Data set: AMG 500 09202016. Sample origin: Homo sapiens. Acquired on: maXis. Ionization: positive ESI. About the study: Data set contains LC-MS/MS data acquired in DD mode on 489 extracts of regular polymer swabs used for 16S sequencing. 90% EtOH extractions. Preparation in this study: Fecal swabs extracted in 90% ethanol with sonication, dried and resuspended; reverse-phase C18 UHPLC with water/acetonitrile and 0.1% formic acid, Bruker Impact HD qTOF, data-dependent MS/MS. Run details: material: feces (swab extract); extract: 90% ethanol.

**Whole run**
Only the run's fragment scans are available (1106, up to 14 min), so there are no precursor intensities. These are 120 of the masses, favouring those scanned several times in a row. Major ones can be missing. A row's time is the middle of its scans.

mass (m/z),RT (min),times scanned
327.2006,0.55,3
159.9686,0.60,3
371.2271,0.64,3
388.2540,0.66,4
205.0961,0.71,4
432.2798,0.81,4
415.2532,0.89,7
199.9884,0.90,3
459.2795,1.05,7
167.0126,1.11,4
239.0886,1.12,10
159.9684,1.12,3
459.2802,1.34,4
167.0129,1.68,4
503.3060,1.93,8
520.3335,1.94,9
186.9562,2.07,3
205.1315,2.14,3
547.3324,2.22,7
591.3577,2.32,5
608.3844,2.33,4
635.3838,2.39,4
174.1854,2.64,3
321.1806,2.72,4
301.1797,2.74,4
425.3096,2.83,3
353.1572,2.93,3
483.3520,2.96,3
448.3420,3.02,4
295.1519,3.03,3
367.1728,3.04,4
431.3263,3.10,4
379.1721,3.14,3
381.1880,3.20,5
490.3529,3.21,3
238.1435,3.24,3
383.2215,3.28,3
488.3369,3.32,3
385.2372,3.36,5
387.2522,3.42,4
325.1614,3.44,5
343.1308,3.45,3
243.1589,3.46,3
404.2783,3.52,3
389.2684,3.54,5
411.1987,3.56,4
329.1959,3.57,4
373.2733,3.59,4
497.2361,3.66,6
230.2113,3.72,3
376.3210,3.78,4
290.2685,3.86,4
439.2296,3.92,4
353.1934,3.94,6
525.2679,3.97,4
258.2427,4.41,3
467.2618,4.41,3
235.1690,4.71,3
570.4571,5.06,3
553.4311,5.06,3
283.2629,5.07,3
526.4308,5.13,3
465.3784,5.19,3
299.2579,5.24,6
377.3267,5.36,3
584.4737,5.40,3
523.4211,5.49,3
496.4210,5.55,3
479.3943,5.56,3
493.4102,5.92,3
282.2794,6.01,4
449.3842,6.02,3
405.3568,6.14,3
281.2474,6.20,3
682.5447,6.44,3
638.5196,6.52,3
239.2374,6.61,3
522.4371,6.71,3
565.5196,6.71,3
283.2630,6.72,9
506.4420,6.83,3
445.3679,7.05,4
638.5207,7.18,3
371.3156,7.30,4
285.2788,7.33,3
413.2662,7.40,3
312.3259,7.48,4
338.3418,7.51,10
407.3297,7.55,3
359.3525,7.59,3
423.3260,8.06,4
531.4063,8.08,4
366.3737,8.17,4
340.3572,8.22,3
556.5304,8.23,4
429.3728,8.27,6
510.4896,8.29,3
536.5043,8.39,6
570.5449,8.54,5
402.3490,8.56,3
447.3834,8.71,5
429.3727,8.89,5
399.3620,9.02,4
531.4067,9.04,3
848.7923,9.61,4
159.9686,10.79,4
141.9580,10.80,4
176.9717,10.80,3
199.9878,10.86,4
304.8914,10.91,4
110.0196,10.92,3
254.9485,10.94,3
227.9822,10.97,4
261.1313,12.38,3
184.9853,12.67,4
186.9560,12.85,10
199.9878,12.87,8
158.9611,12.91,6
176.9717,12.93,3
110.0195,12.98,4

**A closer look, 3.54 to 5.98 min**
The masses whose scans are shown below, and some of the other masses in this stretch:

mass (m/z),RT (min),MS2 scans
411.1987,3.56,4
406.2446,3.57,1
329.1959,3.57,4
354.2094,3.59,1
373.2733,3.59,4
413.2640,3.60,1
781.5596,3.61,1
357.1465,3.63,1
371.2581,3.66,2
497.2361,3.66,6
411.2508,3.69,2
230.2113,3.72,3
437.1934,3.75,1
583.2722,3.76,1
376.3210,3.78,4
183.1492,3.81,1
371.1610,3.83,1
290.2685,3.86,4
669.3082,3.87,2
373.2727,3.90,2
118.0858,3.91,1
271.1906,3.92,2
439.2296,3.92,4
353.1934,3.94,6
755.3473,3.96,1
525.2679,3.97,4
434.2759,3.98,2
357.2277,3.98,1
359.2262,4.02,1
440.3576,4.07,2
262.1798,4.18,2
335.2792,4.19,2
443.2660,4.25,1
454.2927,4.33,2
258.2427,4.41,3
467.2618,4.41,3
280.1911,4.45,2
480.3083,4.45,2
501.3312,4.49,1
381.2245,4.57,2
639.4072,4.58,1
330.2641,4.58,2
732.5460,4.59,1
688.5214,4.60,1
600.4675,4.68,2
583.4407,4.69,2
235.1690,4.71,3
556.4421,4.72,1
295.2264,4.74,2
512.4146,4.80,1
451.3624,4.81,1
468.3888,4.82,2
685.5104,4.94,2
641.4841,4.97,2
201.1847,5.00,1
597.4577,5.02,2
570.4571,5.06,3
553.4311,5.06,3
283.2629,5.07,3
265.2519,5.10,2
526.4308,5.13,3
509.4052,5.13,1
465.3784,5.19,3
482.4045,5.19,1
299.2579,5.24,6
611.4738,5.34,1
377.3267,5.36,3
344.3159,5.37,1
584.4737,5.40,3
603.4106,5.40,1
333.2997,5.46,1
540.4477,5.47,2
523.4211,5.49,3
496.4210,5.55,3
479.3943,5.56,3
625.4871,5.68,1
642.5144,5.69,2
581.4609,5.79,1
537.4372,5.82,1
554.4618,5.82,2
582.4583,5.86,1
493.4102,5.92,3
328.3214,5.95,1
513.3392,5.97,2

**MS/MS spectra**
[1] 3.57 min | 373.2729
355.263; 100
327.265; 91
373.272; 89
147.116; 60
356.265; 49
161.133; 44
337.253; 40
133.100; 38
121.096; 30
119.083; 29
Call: Ion formula C24H37O3+; adduct and structure open.

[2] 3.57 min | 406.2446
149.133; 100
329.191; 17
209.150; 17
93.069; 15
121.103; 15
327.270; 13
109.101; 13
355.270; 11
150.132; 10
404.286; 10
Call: Likely formula C19H32O8 ([M+NH4]+, ion C19H36NO8+). A better scan would help confirm this. Confidence 0.73.
Peaks: 149.133 = C11H17+; 109.101 = C8H13+; 93.069 = C7H9+

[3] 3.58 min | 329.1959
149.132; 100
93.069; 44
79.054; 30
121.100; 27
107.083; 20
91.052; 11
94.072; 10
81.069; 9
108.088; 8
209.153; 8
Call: Likely formula C17H28O6 ([M+H]+, ion C17H29O6+). A better scan would help confirm this. Confidence 0.88.
Peaks: 209.153 = C13H21O2+; 149.132 = C11H17+; 93.069 = C7H9+; 81.069 = C6H9+; 79.054 = C6H7+

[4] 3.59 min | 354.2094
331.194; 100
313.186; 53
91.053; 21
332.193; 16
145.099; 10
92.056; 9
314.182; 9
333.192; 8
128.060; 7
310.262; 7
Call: By mass alone: 91.053 C7H7+. Commonly read as 91.053 (benzyl or tropylium), though other structures fit. No confident formula. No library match.

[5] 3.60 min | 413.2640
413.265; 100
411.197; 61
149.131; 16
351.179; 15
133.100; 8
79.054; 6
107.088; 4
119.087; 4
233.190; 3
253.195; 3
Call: Best ion formula, uncertain: C24H38NaO4+. This ion alone may not settle the call.

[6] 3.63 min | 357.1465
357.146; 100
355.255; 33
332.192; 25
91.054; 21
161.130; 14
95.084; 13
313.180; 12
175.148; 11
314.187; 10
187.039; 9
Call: By mass alone: 91.054 C7H7+. Commonly read as 91.054 (benzyl or tropylium), though other structures fit. No confident formula. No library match.

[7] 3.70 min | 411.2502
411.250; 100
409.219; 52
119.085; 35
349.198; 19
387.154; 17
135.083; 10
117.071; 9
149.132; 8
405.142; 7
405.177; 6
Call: Best ion formula, uncertain: C24H36NaO4+.

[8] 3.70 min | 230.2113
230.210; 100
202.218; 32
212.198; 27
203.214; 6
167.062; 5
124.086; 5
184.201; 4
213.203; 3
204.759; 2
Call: Ion formula C13H28NO2+; adduct and structure open. A better scan would help confirm this.

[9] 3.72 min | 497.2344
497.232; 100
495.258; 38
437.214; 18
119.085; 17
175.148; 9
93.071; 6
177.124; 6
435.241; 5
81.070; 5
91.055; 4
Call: Precursor loses C2H4O2 to 437.214. By mass alone: 119.085 C9H11+, 91.055 C7H7+, 81.070 C6H9+. No confident formula. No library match.

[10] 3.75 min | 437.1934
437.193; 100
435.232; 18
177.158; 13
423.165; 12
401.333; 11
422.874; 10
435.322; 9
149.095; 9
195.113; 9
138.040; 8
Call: Best ion formula, uncertain: C24H30NaO6+. A better scan would help confirm this.

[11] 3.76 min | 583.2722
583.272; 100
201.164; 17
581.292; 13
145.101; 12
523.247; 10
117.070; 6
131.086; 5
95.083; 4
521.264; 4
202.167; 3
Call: Best ion formula, uncertain: C27H44NaO12+. A better scan would help confirm this. Confidence 0.89.
Peaks: 583.272 = C27H44NaO12+ (precursor); 201.164 = C15H21+; 145.101 = C11H13+; 131.086 = C10H11+; 117.070 = C9H9+

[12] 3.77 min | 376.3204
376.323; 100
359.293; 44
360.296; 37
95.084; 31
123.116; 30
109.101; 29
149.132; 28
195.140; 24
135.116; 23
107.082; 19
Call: Likely formula C24H41NO2 ([M+H]+, ion C24H42NO2+).

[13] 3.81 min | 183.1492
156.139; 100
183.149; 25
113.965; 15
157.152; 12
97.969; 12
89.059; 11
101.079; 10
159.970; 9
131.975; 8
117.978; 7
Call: Likely formula C10H18N2O ([M+H]+, ion C10H19N2O+). A better scan would help confirm this. Confidence 0.86.
Peaks: 183.149 = C10H19N2O+ (precursor); 156.139 = C9H18NO+ (HCN lost)

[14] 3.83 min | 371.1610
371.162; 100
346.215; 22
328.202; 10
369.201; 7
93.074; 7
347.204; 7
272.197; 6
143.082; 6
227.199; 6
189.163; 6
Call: By mass alone: 143.082 C6H11N2O2+. No confident formula. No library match.

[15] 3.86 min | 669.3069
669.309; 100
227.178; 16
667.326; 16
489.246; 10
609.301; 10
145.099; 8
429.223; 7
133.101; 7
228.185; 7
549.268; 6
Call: Best ion formula, uncertain: C31H50NaO14+. A better scan would help confirm this. Confidence 0.68.
Peaks: 669.309 = C31H50NaO14+ (precursor); 489.246 = C25H38NaO8+; 429.223 = C23H34NaO6+; 227.178 = C17H23+; 133.101 = C10H13+

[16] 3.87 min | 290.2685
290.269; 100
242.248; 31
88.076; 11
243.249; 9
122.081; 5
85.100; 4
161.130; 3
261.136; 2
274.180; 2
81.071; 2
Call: Best ion formula, uncertain: C16H36NO3+. A better scan would help confirm this. Confidence 0.83.
Peaks: 290.269 = C16H36NO3+ (precursor); 242.248 = C15H32NO+ (CH4O2 lost); 122.081 = C4H12NO3+; 88.076 = C4H10NO+

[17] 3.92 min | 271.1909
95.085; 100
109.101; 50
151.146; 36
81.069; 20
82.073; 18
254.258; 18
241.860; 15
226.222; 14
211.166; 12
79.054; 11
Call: Likely formula C15H26O4 ([M+H]+, ion C15H27O4+). A better scan would help confirm this. Confidence 0.80.
Peaks: 109.101 = C8H13+; 95.085 = C7H11+; 81.069 = C6H9+; 79.054 = C6H7+

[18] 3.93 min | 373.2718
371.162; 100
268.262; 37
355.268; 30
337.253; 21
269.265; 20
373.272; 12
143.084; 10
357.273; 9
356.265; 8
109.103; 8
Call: Ion formula C24H37O3+; adduct and structure open. A better scan would help confirm this. Much of the strong signal is not assigned to this ion.

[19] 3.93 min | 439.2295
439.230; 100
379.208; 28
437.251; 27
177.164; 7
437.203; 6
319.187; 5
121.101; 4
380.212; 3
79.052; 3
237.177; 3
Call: Best ion formula, uncertain: C21H36NaO8+. Confidence 0.89.
Peaks: 439.230 = C21H36NaO8+ (precursor); 379.208 = C19H32NaO6+ (C2H4O2 lost); 319.187 = C17H28NaO4+; 177.164 = C13H21+; 121.101 = C9H13+

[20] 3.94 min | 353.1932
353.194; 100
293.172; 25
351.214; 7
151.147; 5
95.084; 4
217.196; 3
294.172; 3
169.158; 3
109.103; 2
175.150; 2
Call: Best ion formula, uncertain: C17H30NaO6+. A better scan would help confirm this. Confidence 0.84.
Peaks: 353.194 = C17H30NaO6+ (precursor); 293.172 = C15H26NaO4+ (C2H4O2 lost); 217.196 = C16H25+; 169.158 = C11H21O+; 151.147 = C11H19+

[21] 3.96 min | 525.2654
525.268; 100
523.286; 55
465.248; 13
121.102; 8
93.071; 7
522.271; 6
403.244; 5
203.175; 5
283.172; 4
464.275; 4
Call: Best ion formula, uncertain: C25H42NaO10+. A better scan would help confirm this.

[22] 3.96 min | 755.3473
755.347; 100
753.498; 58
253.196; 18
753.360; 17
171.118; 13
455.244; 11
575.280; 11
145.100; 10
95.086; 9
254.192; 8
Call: By mass alone: 95.086 C7H11+. No confident formula. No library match.

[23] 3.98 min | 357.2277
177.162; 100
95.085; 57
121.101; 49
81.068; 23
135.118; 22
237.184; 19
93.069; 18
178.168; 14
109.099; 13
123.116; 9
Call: Likely formula C19H32O6 ([M+H]+, ion C19H33O6+). A better scan would help confirm this. Confidence 0.75.
Peaks: 237.184 = C15H25O2+; 135.118 = C10H15+; 123.116 = C9H15+; 121.101 = C9H13+; 95.085 = C7H11+; 93.069 = C7H9+

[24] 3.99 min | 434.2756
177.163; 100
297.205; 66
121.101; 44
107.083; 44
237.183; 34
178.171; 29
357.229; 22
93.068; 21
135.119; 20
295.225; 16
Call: Best ion formula, uncertain: C21H40NO8+. This ion alone may not settle the call. Confidence 0.81.
Peaks: 297.205 = C17H29O4+; 295.225 = C18H31O3+; 177.163 = C13H21+; 121.101 = C9H13+

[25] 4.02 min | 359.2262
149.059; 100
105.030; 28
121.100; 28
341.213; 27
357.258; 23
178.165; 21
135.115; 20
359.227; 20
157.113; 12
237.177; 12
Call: Best ion formula, uncertain: C16H31N4O5+. This spectrum alone may not be enough to confirm it.

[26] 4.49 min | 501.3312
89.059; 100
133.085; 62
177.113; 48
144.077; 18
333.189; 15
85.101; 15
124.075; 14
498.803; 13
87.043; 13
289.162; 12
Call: By mass alone: 89.059 C4H9O2+, 85.101 C6H13+. Commonly read as 89.059 (polyethylene glycol unit), though other structures fit. No confident formula. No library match.

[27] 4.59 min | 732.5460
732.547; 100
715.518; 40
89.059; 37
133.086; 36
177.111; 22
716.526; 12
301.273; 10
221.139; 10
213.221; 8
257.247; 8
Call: Tentatively CCCCCCCCCCCCOCCOCCOCCOCCOCCOCCOCCOCCOCCOCCOCCOCCO or a related isomer (C36H74O13, [M+NH4]+). Confidence 0.52. Likely class: Organooxygen compounds.
Chance of each structure for C36H74O13 [M+NH4]+: CCCCCCCCCCCCOCCOCCOCCOCCOCCOCCOCCOCCOCCOCCOCCOCCO (0.42); other (0.58)
Peaks: 732.547 = C36H78NO13+ (precursor); 715.518 = C36H75O13+ (NH3 lost); 301.273 = C18H37O3+; 257.247 = C16H33O2+; 221.139 = C10H21O5+; 213.221 = C14H29O+; 177.111 = C8H17O4+; 133.086 = C6H13O3+; 89.059 = C4H9O2+

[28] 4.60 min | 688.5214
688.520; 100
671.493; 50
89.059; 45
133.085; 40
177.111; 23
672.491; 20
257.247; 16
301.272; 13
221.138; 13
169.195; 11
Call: Ion formula C34H74NO12+; adduct and structure open. Confidence 0.95. Likely class: Organooxygen compounds.
Peaks: 688.520 = C34H74NO12+ (precursor); 672.491 = C33H70NO12+ (CH4 lost); 671.493 = C34H71O12+ (NH3 lost); 301.272 = C18H37O3+; 257.247 = C16H33O2+; 221.138 = C10H21O5+; 177.111 = C8H17O4+; 169.195 = C12H25+; 133.085 = C6H13O3+; 89.059 = C4H9O2+

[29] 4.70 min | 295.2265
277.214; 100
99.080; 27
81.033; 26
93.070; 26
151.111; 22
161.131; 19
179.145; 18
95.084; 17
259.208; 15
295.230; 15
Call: Ion formula C18H31O3+; adduct and structure open. Confidence 1.00.
Peaks: 277.214 = C18H29O2+ (H2O lost); 151.111 = C10H15O+; 99.080 = C6H11O+; 93.070 = C7H9+; 81.033 = C5H5O+

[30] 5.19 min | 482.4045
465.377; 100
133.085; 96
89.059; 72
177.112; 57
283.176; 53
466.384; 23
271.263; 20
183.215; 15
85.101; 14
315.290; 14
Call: Likely formula C25H52O7 ([M+NH4]+, ion C25H56NO7+). Confidence 0.97. Likely class: Organooxygen compounds.
Peaks: 465.377 = C25H53O7+ (NH3 lost); 283.176 = C12H27O7+; 85.101 = C6H13+

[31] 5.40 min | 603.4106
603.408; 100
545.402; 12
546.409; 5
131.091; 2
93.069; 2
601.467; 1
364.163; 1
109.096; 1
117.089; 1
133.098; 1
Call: No confident formula. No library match.

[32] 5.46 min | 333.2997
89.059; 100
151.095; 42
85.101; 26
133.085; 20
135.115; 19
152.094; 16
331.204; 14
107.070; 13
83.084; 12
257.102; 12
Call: Likely formula C19H40O4 ([M+H]+, ion C19H41O4+). Confidence 0.96. Likely class: Organooxygen compounds.
Chance of each structure for C19H40O4 [M+H]+: 2-[2-(2-tridecoxyethoxy)ethoxy]ethanol, CCCCCCCCCCCCCOCCOCCOCCO (0.38); 2-[2-(2-tridecan-5-yloxyethoxy)ethoxy]ethanol, CCCCCCCCC(CCCC)OCCOCCOCCO (0.06); 2-[2-(2-tridecan-6-yloxyethoxy)ethoxy]ethanol, CCCCCCCC(CCCCC)OCCOCCOCCO (0.05); 2-[2-[2-(2-pentyloctoxy)ethoxy]ethoxy]ethanol, CCCCCCC(CCCCC)COCCOCCOCCO (0.04); other (0.47)
Peaks: 107.070 = C4H11O3+; 85.101 = C6H13+

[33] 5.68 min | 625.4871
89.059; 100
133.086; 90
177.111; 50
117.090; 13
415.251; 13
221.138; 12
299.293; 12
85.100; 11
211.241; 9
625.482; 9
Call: Tentatively CCCCCCCCCCCCCCCOCCOCCOCCOCCOCCOCCOCCOCCOCCO or a related isomer (C33H68O10, [M+H]+). Confidence 0.51. Likely class: Organooxygen compounds.
Chance of each structure for C33H68O10 [M+H]+: CCCCCCCCCCCCCCCOCCOCCOCCOCCOCCOCCOCCOCCOCCO (0.37); other (0.63)
Peaks: 625.482 = C33H69O10+ (precursor); 415.251 = C18H39O10+; 299.293 = C19H39O2+; 221.138 = C10H21O5+; 211.241 = C15H31+; 177.111 = C8H17O4+; 133.086 = C6H13O3+; 117.090 = C6H13O2+; 89.059 = C4H9O2+

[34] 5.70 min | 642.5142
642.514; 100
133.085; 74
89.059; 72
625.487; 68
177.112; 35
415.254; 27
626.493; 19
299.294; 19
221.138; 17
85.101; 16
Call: Appears at about the same time as scan 33, and together they fit one molecule, C33H68O10, as [M+H]+ there and [M+NH4]+ here. The ion is then C33H72NO10+.
Chance of each structure for C33H68O10 [M+NH4]+: CCCCCCCCCCCCCCCOCCOCCOCCOCCOCCOCCOCCOCCOCCO (0.51); other (0.49)
Peaks: 642.514 = C33H72NO10+ (precursor); 625.487 = C33H69O10+ (NH3 lost); 415.254 = C18H39O10+; 299.294 = C19H39O2+; 221.138 = C10H21O5+; 177.112 = C8H17O4+; 133.085 = C6H13O3+; 89.059 = C4H9O2+; 85.101 = C6H13+

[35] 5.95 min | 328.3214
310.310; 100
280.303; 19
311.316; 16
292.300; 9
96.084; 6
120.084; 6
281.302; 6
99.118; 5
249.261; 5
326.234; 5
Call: Ion formula C20H42NO2+; adduct and structure open. Confidence 0.99.
Chance of each structure for C20H41NO2 [M+H]+: N,N-Dimethylsphingosine, CCCCCCCCCCCCCC=CC(O)C(CO)N(C)C (0.24); 2-(methylamino)nonadec-4-ene-1,3-diol, CCCCCCCCCCCCCCC=CC(O)C(CO)NC (0.04); NAE 18:0, CCCCCCCCCCCCCCCCCC(=O)NCCO (0.03); other (0.69)
Peaks: 310.310 = C20H40NO+ (H2O lost); 292.300 = C20H38N+ (2 H2O lost); 99.118 = C7H15+

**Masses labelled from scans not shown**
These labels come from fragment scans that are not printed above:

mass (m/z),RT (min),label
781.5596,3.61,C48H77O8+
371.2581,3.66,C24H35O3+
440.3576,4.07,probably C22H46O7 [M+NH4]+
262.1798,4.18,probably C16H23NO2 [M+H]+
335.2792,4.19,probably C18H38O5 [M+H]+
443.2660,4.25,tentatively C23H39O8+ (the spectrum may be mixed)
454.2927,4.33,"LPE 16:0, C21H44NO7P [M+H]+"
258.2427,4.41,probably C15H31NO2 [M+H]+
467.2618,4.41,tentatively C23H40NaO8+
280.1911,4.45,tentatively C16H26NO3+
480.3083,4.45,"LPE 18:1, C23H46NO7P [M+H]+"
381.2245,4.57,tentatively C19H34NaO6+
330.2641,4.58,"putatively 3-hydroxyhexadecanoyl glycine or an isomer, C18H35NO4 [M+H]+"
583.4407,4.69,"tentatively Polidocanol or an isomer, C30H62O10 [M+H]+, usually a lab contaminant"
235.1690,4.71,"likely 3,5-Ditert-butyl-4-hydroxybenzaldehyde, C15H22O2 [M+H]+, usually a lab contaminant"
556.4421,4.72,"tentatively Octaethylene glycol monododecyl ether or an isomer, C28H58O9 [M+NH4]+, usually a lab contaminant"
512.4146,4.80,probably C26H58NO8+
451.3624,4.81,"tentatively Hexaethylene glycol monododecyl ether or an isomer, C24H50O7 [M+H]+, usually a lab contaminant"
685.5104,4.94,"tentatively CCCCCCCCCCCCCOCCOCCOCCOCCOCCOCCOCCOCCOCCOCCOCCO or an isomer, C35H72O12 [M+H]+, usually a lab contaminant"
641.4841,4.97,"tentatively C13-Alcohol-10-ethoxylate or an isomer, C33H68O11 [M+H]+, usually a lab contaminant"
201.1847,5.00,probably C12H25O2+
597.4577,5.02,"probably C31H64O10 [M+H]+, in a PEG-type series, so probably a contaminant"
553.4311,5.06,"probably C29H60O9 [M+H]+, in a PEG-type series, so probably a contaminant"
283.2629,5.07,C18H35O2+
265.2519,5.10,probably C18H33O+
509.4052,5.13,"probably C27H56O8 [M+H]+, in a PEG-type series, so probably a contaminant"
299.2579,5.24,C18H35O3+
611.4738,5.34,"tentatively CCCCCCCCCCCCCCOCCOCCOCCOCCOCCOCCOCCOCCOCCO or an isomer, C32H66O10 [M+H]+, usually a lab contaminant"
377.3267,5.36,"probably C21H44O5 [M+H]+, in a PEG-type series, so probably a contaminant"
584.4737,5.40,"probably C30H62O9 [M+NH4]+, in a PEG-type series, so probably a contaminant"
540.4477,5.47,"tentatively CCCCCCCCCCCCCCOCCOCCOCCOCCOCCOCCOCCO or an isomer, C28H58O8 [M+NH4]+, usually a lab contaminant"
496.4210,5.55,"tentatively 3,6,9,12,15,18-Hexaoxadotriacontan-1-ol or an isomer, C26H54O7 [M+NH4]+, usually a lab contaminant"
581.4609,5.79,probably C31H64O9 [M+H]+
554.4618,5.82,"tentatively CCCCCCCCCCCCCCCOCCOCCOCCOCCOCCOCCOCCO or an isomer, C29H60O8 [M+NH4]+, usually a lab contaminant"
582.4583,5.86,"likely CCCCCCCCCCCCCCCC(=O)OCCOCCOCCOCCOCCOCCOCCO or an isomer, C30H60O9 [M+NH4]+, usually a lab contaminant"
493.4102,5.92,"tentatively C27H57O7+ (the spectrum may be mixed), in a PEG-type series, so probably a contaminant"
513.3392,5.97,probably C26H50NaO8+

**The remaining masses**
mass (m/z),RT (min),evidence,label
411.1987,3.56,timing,probably [M+Na]+ of the molecule that gives 406.2446 (C19H32O8)
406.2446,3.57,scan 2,probably C19H32O8 [M+NH4]+
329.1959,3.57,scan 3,probably C17H28O6 [M+H]+
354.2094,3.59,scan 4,no label
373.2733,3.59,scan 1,probably C24H37O3+
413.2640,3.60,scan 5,tentatively C24H38NaO4+
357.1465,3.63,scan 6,no label
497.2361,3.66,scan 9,no label
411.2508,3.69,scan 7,tentatively C24H36NaO4+
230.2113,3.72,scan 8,probably C13H28NO2+
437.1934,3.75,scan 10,tentatively C24H30NaO6+
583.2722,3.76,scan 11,tentatively C27H44NaO12+
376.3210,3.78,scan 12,probably C24H41NO2 [M+H]+
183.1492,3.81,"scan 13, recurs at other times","probably C10H18N2O [M+H]+ (perhaps background, or a peak's tail)"
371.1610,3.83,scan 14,no label
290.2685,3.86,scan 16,tentatively C16H36NO3+
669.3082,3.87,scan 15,tentatively C31H50NaO14+
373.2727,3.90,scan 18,probably C24H37O3+ (the spectrum may be mixed)
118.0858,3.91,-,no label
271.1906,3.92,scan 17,probably C15H26O4 [M+H]+
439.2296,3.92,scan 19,tentatively C21H36NaO8+
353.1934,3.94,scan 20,tentatively C17H30NaO6+
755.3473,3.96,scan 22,no label
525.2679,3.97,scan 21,tentatively C25H42NaO10+
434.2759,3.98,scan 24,tentatively C21H40NO8+
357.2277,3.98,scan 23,probably C19H32O6 [M+H]+
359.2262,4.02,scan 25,tentatively C16H31N4O5+
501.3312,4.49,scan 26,no label
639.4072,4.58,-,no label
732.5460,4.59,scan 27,"tentatively CCCCCCCCCCCCOCCOCCOCCOCCOCCOCCOCCOCCOCCOCCOCCOCCO or an isomer, C36H74O13 [M+NH4]+, usually a lab contaminant"
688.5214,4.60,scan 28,C34H74NO12+
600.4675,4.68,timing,"probably [M+NH4]+ of the molecule that gives 583.4407 (tentatively Polidocanol or an isomer), usually a lab contaminant"
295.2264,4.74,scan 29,C18H31O3+
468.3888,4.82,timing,"probably [M+NH4]+ of the molecule that gives 451.3624 (tentatively Hexaethylene glycol monododecyl ether or an isomer), usually a lab contaminant"
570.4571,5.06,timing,"probably [M+NH4]+ of the molecule that gives 553.4311 (C29H60O9), in a PEG-type series, so probably a contaminant"
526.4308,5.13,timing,"probably [M+NH4]+ of the molecule that gives 509.4052 (C27H56O8), in a PEG-type series, so probably a contaminant"
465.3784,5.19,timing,probably [M+H]+ of the molecule that gives 482.4045 (C25H52O7)
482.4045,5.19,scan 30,probably C25H52O7 [M+NH4]+
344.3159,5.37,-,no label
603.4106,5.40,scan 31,no label
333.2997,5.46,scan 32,"probably C19H40O4 [M+H]+, in a PEG-type series, so probably a contaminant"
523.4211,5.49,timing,"probably [M+H]+ of the molecule that gives 540.4477 (tentatively CCCCCCCCCCCCCCOCCOCCOCCOCCOCCOCCOCCO or an isomer), usually a lab contaminant"
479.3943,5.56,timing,"probably [M+H]+ of the molecule that gives 496.4210 (tentatively 3,6,9,12,15,18-Hexaoxadotriacontan-1-ol or an isomer), usually a lab contaminant"
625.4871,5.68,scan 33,"tentatively CCCCCCCCCCCCCCCOCCOCCOCCOCCOCCOCCOCCOCCOCCO or an isomer, C33H68O10 [M+H]+, usually a lab contaminant"
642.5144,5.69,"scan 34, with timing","probably [M+NH4]+ of the molecule that gives 625.4871 (tentatively CCCCCCCCCCCCCCCOCCOCCOCCOCCOCCOCCOCCOCCOCCO or an isomer), usually a lab contaminant"
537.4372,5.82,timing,"probably [M+H]+ of the molecule that gives 554.4618 (tentatively CCCCCCCCCCCCCCCOCCOCCOCCOCCOCCOCCOCCO or an isomer), usually a lab contaminant"
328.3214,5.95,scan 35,C20H42NO2+

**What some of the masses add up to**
- At 3.57 min, 2 masses probably come from one molecule, C19H32O8: 406.2446 [M+NH4]+ and 411.1987 [M+Na]+.
- At 4.69 min, 2 masses probably come from one molecule, tentatively Polidocanol or an isomer (C30H62O10), usually a lab contaminant: 583.4407 [M+H]+ and 600.4675 [M+NH4]+.
- At 4.81 min, 2 masses probably come from one molecule, tentatively Hexaethylene glycol monododecyl ether or an isomer (C24H50O7), usually a lab contaminant: 451.3624 [M+H]+ and 468.3888 [M+NH4]+.
- At 5.06 min, 2 masses probably come from one molecule, C29H60O9, in a PEG-type series, so probably a contaminant: 553.4311 [M+H]+ and 570.4571 [M+NH4]+.
- At 5.13 min, 2 masses probably come from one molecule, C27H56O8, in a PEG-type series, so probably a contaminant: 509.4052 [M+H]+ and 526.4308 [M+NH4]+.
- At 5.19 min, 2 masses probably come from one molecule, C25H52O7: 482.4045 [M+NH4]+ and 465.3784 [M+H]+.
- At 5.47 min, 2 masses probably come from one molecule, tentatively CCCCCCCCCCCCCCOCCOCCOCCOCCOCCOCCOCCO or an isomer (C28H58O8), usually a lab contaminant: 540.4477 [M+NH4]+ and 523.4211 [M+H]+.
- At 5.55 min, 2 masses probably come from one molecule, tentatively 3,6,9,12,15,18-Hexaoxadotriacontan-1-ol or an isomer (C26H54O7), usually a lab contaminant: 496.4210 [M+NH4]+ and 479.3943 [M+H]+.
- At 5.68 min, 2 masses probably come from one molecule, tentatively CCCCCCCCCCCCCCCOCCOCCOCCOCCOCCOCCOCCOCCOCCO or an isomer (C33H68O10), usually a lab contaminant: 625.4871 [M+H]+ and 642.5144 [M+NH4]+.
- At 5.82 min, 2 masses probably come from one molecule, tentatively CCCCCCCCCCCCCCCOCCOCCOCCOCCOCCOCCOCCO or an isomer (C29H60O8), usually a lab contaminant: 554.4618 [M+NH4]+ and 537.4372 [M+H]+.